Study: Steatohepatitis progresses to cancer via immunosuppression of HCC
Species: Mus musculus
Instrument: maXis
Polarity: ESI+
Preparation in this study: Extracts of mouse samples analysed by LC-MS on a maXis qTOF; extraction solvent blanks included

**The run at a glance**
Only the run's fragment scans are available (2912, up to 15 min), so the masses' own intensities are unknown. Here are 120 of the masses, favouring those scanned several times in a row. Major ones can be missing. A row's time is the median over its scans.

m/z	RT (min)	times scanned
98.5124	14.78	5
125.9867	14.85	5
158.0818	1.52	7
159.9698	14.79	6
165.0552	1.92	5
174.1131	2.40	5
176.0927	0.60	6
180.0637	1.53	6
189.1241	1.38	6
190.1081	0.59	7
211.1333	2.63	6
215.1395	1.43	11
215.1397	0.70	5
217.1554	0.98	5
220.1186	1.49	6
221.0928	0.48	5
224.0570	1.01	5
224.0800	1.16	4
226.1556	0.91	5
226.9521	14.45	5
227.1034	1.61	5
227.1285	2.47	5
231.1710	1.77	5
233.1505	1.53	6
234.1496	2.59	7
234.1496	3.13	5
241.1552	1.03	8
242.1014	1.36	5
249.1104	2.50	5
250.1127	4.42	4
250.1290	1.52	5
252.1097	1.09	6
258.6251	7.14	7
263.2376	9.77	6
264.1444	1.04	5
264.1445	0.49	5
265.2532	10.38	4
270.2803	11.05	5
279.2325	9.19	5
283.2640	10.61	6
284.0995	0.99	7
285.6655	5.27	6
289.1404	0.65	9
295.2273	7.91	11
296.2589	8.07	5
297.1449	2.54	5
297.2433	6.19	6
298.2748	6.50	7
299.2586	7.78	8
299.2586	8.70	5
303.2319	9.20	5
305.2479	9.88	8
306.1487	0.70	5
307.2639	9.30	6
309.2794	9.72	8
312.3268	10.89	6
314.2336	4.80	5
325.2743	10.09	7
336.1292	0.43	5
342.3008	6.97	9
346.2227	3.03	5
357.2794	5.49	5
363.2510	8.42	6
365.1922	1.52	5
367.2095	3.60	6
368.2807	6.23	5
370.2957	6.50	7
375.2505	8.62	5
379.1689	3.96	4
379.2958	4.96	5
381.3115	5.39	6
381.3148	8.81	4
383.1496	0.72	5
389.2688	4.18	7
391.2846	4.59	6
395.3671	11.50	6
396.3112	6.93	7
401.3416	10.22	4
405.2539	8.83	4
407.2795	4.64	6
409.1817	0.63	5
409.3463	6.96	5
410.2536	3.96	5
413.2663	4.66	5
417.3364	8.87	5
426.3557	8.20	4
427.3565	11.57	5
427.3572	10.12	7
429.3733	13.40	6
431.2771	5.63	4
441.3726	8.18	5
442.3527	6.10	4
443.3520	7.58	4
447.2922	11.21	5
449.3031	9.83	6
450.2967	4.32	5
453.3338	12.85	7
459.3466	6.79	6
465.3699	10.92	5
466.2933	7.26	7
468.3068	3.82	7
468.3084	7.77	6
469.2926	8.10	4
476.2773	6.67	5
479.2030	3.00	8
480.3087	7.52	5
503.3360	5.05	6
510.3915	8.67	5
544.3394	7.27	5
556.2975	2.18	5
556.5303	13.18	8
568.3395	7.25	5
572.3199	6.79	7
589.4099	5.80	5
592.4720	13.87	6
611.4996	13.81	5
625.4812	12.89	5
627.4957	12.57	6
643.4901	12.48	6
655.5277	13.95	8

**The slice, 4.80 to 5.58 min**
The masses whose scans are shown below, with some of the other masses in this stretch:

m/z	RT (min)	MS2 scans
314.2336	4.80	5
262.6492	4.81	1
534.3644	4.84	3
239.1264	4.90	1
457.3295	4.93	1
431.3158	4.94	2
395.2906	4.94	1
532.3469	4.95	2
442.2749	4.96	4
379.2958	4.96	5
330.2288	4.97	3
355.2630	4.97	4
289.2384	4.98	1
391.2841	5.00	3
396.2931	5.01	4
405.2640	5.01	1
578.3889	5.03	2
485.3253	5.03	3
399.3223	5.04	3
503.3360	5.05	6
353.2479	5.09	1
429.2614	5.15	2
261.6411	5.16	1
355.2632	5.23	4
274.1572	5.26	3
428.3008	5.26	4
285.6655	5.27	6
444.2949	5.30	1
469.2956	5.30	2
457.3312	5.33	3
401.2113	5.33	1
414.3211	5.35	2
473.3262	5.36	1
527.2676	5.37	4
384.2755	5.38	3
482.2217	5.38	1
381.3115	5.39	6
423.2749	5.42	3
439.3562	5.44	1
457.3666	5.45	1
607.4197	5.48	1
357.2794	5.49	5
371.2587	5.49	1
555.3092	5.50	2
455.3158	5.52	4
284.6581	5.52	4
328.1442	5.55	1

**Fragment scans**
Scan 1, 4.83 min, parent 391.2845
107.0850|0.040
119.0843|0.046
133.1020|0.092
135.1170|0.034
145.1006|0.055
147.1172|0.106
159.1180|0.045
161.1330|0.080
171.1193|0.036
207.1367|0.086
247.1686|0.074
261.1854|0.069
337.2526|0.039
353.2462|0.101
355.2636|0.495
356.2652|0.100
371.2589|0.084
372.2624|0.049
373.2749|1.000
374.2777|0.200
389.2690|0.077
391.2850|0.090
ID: Ion formula C24H39O4+; adduct and structure open. (p = 1.00).
Annotated peaks:
  107.0850: C8H11+
  133.1020: C10H13+
  145.1006: C11H13+
  147.1172: C11H15+
  159.1180: C12H15+
  161.1330: C12H17+
  207.1367: C13H19O2+
  247.1686: C16H23O2+
  261.1854: C17H25O2+
  355.2636: C24H35O2+
  373.2749: C24H37O3+
  391.2850: C24H39O4+ precursor

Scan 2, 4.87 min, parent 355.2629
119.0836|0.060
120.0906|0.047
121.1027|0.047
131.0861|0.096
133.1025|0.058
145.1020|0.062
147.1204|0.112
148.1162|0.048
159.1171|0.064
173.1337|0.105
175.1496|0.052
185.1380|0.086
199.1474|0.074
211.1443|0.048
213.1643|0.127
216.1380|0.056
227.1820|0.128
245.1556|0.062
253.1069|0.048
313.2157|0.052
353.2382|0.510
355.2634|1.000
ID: Ion formula C24H35O2+; adduct and structure open. Possibly formed in the source.

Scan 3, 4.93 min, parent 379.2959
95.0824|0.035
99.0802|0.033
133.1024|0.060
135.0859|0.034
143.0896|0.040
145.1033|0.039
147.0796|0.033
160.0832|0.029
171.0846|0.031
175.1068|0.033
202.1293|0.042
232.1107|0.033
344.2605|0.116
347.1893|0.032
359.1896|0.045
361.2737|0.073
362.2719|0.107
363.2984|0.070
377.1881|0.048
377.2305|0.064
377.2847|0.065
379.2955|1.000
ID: Ion formula probably C22H39N2O3+.

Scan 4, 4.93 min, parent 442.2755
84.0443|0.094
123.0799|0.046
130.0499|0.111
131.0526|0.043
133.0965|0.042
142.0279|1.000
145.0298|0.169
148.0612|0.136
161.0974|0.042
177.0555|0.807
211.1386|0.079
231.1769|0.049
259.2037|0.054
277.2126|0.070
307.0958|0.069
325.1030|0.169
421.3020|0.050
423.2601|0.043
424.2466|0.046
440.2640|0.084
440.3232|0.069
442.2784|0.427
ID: Fragments with one fitting formula: 130.0499 C5H8NO3+, 84.0443 C4H6NO+. No confident formula. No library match.

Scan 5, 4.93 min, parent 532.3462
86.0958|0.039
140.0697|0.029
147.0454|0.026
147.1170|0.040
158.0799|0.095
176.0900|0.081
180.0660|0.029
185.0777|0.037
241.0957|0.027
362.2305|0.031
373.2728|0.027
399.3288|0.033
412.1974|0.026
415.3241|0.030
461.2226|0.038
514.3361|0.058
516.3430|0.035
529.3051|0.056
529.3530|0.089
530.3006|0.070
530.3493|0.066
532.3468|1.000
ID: Neutral losses: H2O to 514.3361. Fragments with one fitting formula: 147.1170 C11H15+, 86.0958 C5H12N+. Possible markers: 86.0958 (leucine or isoleucine immonium). No confident formula. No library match.

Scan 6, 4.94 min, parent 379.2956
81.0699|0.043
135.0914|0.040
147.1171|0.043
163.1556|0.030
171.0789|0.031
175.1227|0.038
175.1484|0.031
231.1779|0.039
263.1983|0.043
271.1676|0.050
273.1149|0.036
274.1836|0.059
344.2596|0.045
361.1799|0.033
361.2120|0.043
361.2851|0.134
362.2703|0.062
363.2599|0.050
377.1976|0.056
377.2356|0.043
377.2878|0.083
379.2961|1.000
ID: Ion formula probably C22H39N2O3+.

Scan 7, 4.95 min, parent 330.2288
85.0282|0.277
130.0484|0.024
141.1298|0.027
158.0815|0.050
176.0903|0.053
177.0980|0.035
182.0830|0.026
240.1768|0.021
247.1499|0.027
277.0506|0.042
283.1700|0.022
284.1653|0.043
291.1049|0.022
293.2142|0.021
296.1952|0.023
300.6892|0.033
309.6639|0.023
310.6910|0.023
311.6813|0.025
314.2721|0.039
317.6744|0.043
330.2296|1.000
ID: Ion formula probably C17H32NO5+. (p = 0.60).
Annotated peaks:
  85.0282: C4H5O2+
  158.0815: C7H12NO3+
  240.1768: C17H22N+
  330.2296: C17H32NO5+ precursor

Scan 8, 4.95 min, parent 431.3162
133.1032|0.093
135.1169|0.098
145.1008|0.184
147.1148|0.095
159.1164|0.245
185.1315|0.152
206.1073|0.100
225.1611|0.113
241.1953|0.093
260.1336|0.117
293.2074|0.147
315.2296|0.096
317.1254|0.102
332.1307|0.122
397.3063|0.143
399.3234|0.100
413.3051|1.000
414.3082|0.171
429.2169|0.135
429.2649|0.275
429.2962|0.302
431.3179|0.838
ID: Ion formula C27H43O4+; adduct and structure open.

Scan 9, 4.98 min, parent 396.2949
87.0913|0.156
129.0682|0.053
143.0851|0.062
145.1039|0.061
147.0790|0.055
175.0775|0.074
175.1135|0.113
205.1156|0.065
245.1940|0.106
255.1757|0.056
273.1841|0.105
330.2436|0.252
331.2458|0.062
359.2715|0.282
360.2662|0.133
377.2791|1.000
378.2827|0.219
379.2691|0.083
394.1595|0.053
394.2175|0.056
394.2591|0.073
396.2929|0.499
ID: Fragments with one fitting formula: 87.0913 C4H11N2+. Tentative formulas, best first: C19H42NO7+, score 0.42. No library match.

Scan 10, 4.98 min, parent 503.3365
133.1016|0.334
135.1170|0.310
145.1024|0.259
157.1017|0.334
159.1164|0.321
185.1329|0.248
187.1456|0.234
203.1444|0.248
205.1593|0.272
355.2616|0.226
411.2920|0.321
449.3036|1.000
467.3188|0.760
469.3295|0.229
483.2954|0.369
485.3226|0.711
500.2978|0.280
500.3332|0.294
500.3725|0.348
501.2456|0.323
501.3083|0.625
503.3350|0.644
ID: Ion formula C30H47O6+; adduct and structure open. (p = 0.98).
Annotated peaks:
  133.1016: C10H13+
  135.1170: C10H15+
  145.1024: C11H13+
  157.1017: C12H13+
  159.1164: C12H15+
  185.1329: C14H17+
  203.1444: C14H19O+
  205.1593: C14H21O+
  355.2616: C24H35O2+
  411.2920: C27H39O3+
  449.3036: C30H41O3+
  467.3188: C30H43O4+
  503.3350: C30H47O6+ precursor

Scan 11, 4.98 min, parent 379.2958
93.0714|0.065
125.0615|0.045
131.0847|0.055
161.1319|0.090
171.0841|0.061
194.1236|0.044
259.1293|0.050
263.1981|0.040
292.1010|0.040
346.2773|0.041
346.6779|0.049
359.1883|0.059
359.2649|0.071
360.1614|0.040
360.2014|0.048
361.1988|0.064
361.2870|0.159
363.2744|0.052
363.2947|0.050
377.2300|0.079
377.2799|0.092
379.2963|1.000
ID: Ion formula probably C22H39N2O3+. This scan alone may not settle the call.

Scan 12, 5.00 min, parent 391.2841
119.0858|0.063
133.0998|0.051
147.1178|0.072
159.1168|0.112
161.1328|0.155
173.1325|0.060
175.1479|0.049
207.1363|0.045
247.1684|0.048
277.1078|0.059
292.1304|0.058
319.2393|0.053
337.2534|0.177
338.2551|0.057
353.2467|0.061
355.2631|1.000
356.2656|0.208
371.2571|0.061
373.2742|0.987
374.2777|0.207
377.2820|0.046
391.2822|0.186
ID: Ion formula C24H39O4+; adduct and structure open. (p = 1.00).
Annotated peaks:
  119.0858: C9H11+
  147.1178: C11H15+
  159.1168: C12H15+
  161.1328: C12H17+
  173.1325: C13H17+
  175.1479: C13H19+
  247.1684: C16H23O2+
  337.2534: C24H33O+
  355.2631: C24H35O2+
  373.2742: C24H37O3+
  391.2822: C24H39O4+ precursor
Possible structures (probability):
  3beta-Hydroxy-11-oxo-5beta-cholan-24-oic Acid, CC(CCC(=O)O)C1CCC2C3CCC4CC(O)CCC4(C)C3C(=O)CC12C as [M+H]+: 0.06
  cholic acid, CC(CCC(=O)O)C1CCC2C3C(O)CC4CC(O)CCC4(C)C3CC(O)C12C as [M+H-H2O]+: 0.04
  3a,7k-chenodeoxy-cholic-acid, CC(CCC(=O)O)C1CCC2C3C(=O)CC4CC(O)CCC4(C)C3CCC12C as [M+H]+: 0.04
  something else: 0.86

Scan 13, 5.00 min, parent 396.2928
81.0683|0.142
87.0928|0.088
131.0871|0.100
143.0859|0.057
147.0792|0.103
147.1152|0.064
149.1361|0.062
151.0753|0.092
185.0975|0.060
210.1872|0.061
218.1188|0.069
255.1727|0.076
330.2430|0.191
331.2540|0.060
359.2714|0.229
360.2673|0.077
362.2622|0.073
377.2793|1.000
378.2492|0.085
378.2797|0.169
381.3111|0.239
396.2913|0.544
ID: Fragments with one fitting formula: 143.0859 C11H11+, 87.0928 C4H11N2+. No confident formula. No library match.

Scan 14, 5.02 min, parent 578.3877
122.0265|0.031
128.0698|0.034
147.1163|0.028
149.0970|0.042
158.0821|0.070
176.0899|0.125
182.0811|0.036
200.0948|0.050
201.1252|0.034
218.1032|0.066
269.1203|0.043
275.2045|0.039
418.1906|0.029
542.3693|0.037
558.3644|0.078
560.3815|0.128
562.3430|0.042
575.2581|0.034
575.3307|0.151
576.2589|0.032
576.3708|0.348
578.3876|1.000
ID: Neutral losses: 2 H2O to 542.3693. Fragments with one fitting formula: 158.0821 C7H12NO3+, 149.0970 C10H13O+. No confident formula. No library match.

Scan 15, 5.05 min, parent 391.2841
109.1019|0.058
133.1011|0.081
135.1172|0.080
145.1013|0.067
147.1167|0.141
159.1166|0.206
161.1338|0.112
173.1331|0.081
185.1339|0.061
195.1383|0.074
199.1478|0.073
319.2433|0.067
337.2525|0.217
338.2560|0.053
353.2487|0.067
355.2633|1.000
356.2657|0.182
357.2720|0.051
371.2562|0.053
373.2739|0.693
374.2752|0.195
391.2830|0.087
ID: Ion formula C24H39O4+; adduct and structure open. (p = 1.00).
Annotated peaks:
  109.1019: C8H13+
  133.1011: C10H13+
  135.1172: C10H15+
  145.1013: C11H13+
  147.1167: C11H15+
  159.1166: C12H15+
  161.1338: C12H17+
  173.1331: C13H17+
  185.1339: C14H17+
  195.1383: C12H19O2+
  199.1478: C15H19+
  319.2433: C24H31+
  337.2525: C24H33O+
  355.2633: C24H35O2+
  373.2739: C24H37O3+
  391.2830: C24H39O4+ precursor

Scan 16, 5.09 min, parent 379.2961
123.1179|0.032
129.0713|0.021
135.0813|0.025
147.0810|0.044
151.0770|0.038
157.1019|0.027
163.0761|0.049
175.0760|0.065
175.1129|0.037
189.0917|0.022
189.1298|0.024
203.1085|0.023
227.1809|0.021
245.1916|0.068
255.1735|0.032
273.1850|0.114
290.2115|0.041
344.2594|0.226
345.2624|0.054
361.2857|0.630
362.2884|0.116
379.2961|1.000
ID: Ion formula probably C22H39N2O3+. (p = 0.81).
Annotated peaks:
  123.1179: C9H15+
  147.0810: C10H11O+
  157.1019: C12H13+
  163.0761: C10H11O2+
  175.0760: C11H11O2+
  175.1129: C12H15O+
  245.1916: C17H25O+
  290.2115: C18H28NO2+
  344.2594: C22H34NO2+
  361.2857: C22H37N2O2+
  379.2961: C22H39N2O3+ precursor

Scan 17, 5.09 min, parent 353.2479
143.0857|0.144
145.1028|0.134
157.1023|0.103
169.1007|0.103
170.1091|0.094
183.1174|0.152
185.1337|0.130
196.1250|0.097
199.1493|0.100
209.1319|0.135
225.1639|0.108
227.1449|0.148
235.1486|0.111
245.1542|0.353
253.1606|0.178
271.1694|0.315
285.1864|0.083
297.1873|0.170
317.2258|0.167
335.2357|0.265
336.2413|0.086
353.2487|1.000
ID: Ion formula C24H33O2+; adduct and structure open. (p = 1.00). Class: Steroids and steroid derivatives.
Annotated peaks:
  143.0857: C11H11+
  157.1023: C12H13+
  169.1007: C13H13+
  170.1091: C13H14+•
  183.1174: C14H15+
  185.1337: C14H17+
  196.1250: C15H16+•
  199.1493: C15H19+
  209.1319: C16H17+
  225.1639: C17H21+
  227.1449: C16H19O+
  235.1486: C18H19+
  245.1542: C16H21O2+
  253.1606: C18H21O+
  271.1694: C18H23O2+
  285.1864: C19H25O2+
  297.1873: C20H25O2+
  317.2258: C24H29+
  335.2357: C24H31O+
  353.2487: C24H33O2+ precursor

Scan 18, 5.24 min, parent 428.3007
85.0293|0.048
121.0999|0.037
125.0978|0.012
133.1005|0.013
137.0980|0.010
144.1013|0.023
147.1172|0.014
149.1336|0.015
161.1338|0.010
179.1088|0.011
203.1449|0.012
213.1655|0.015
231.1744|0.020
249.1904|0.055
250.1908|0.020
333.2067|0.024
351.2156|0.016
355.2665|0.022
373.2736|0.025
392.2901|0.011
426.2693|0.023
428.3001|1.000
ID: Level 3: CAR 16:2;O2 | C23H41NO6 | [M+H]+. The places of the oxygens and of any double bond are not determined.
Annotated peaks:
  85.0293: C4H5O2+
  133.1005: C10H13+
  144.1013: C7H14NO2+
  147.1172: C11H15+
  149.1336: C11H17+
  161.1338: C12H17+
  203.1449: C14H19O+
  213.1655: C16H21+
  231.1744: C16H23O+
  333.2067: C20H29O4+
  351.2156: C20H31O5+
  428.3001: C23H42NO6+ precursor

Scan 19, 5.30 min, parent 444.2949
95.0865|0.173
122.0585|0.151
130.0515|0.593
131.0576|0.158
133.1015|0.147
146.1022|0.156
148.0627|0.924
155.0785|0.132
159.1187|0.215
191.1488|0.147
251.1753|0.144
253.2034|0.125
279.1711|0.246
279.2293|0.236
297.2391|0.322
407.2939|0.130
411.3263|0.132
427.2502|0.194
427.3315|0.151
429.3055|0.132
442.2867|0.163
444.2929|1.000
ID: Ion formula probably C23H42NO7+. This scan alone may not settle the call. Some main peaks are unassigned, so the spectrum may be mixed.

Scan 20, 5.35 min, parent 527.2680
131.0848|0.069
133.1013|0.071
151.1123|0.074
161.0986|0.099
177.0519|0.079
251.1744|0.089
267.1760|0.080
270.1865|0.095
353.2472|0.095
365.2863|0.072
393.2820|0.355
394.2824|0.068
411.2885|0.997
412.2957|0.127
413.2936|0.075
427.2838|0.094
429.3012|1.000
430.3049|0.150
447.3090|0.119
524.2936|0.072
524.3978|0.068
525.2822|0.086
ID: Ion formula C27H43O8S+; adduct and structure open. (p = 0.94).
Annotated peaks:
  131.0848: C10H11+
  133.1013: C10H13+
  151.1123: C10H15O+
  161.0986: C8H17OS+
  353.2472: C24H33O2+
  393.2820: C24H41O2S+
  427.2838: C27H39O4+
  429.3012: C27H41O4+
  447.3090: C27H43O5+

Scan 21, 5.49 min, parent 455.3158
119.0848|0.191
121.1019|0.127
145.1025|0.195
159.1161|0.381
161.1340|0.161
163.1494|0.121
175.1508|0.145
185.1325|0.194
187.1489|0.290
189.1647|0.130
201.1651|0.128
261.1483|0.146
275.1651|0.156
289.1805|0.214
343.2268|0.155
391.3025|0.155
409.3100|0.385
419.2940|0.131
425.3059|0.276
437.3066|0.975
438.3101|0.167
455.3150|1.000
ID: Ion formula C29H43O4+; adduct and structure open. (p = 1.00).
Annotated peaks:
  119.0848: C9H11+
  121.1019: C9H13+
  145.1025: C11H13+
  159.1161: C12H15+
  163.1494: C12H19+
  185.1325: C14H17+
  187.1489: C14H19+
  189.1647: C14H21+
  201.1651: C15H21+
  261.1483: C16H21O3+
  275.1651: C17H23O3+
  289.1805: C18H25O3+
  343.2268: C22H31O3+
  391.3025: C28H39O+
  409.3100: C28H41O2+
  419.2940: C29H39O2+
  425.3059: C28H41O3+
  437.3066: C29H41O3+
  455.3150: C29H43O4+ precursor

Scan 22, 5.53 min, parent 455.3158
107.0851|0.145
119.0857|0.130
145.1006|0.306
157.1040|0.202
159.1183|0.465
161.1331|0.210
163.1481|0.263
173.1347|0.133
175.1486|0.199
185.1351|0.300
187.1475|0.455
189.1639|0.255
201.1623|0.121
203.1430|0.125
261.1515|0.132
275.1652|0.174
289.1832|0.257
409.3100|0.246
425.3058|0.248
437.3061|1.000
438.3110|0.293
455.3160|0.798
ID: Ion formula C29H43O4+; adduct and structure open. (p = 1.00).
Annotated peaks:
  107.0851: C8H11+
  119.0857: C9H11+
  145.1006: C11H13+
  159.1183: C12H15+
  161.1331: C12H17+
  163.1481: C12H19+
  175.1486: C13H19+
  187.1475: C14H19+
  189.1639: C14H21+
  203.1430: C14H19O+
  275.1652: C17H23O3+
  409.3100: C28H41O2+
  425.3058: C28H41O3+
  437.3061: C29H41O3+
  455.3160: C29H43O4+ precursor

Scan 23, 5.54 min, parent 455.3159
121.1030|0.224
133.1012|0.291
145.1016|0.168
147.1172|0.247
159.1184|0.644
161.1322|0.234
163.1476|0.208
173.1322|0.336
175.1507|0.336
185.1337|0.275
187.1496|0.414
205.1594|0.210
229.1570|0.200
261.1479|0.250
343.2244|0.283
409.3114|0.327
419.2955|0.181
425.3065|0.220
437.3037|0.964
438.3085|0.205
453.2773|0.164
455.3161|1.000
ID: Ion formula C29H43O4+; adduct and structure open. (p = 0.99).
Annotated peaks:
  133.1012: C10H13+
  145.1016: C11H13+
  147.1172: C11H15+
  161.1322: C12H17+
  163.1476: C12H19+
  173.1322: C13H17+
  185.1337: C14H17+
  187.1496: C14H19+
  205.1594: C14H21O+
  261.1479: C16H21O3+
  409.3114: C28H41O2+
  419.2955: C29H39O2+
  425.3065: C28H41O3+
  437.3037: C29H41O3+
  455.3161: C29H43O4+ precursor

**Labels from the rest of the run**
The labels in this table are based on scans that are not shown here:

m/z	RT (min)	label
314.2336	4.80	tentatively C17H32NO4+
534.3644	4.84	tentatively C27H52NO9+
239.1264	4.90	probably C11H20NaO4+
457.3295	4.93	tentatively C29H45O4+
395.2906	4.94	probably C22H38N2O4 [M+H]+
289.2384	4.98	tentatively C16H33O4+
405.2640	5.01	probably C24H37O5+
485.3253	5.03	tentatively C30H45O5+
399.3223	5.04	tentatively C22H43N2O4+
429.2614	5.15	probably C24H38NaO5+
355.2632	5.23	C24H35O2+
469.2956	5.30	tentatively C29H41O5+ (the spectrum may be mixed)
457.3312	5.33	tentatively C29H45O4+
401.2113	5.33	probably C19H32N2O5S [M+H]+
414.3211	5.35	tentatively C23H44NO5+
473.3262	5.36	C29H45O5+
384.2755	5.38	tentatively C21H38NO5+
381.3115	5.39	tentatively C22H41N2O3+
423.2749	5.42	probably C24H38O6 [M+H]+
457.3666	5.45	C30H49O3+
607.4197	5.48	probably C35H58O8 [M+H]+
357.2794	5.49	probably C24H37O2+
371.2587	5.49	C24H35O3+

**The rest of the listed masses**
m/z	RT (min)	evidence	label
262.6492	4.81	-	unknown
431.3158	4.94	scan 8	probably C27H43O4+
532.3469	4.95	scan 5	unknown
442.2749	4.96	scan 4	unknown
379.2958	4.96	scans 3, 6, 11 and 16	tentatively C22H39N2O3+
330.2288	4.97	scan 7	tentatively C17H32NO5+
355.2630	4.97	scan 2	probably C24H35O2+
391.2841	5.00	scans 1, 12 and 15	C24H39O4+
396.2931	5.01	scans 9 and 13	unknown
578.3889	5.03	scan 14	unknown
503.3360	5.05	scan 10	C30H47O6+
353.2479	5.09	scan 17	C24H33O2+
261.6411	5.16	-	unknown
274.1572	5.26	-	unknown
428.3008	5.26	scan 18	CAR 16:2;O2, C23H41NO6 [M+H]+
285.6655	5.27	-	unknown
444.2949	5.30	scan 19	tentatively C23H42NO7+ (the spectrum may be mixed)
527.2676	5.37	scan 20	C27H43O8S+
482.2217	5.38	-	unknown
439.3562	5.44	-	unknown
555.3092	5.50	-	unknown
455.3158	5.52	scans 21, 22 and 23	C29H43O4+
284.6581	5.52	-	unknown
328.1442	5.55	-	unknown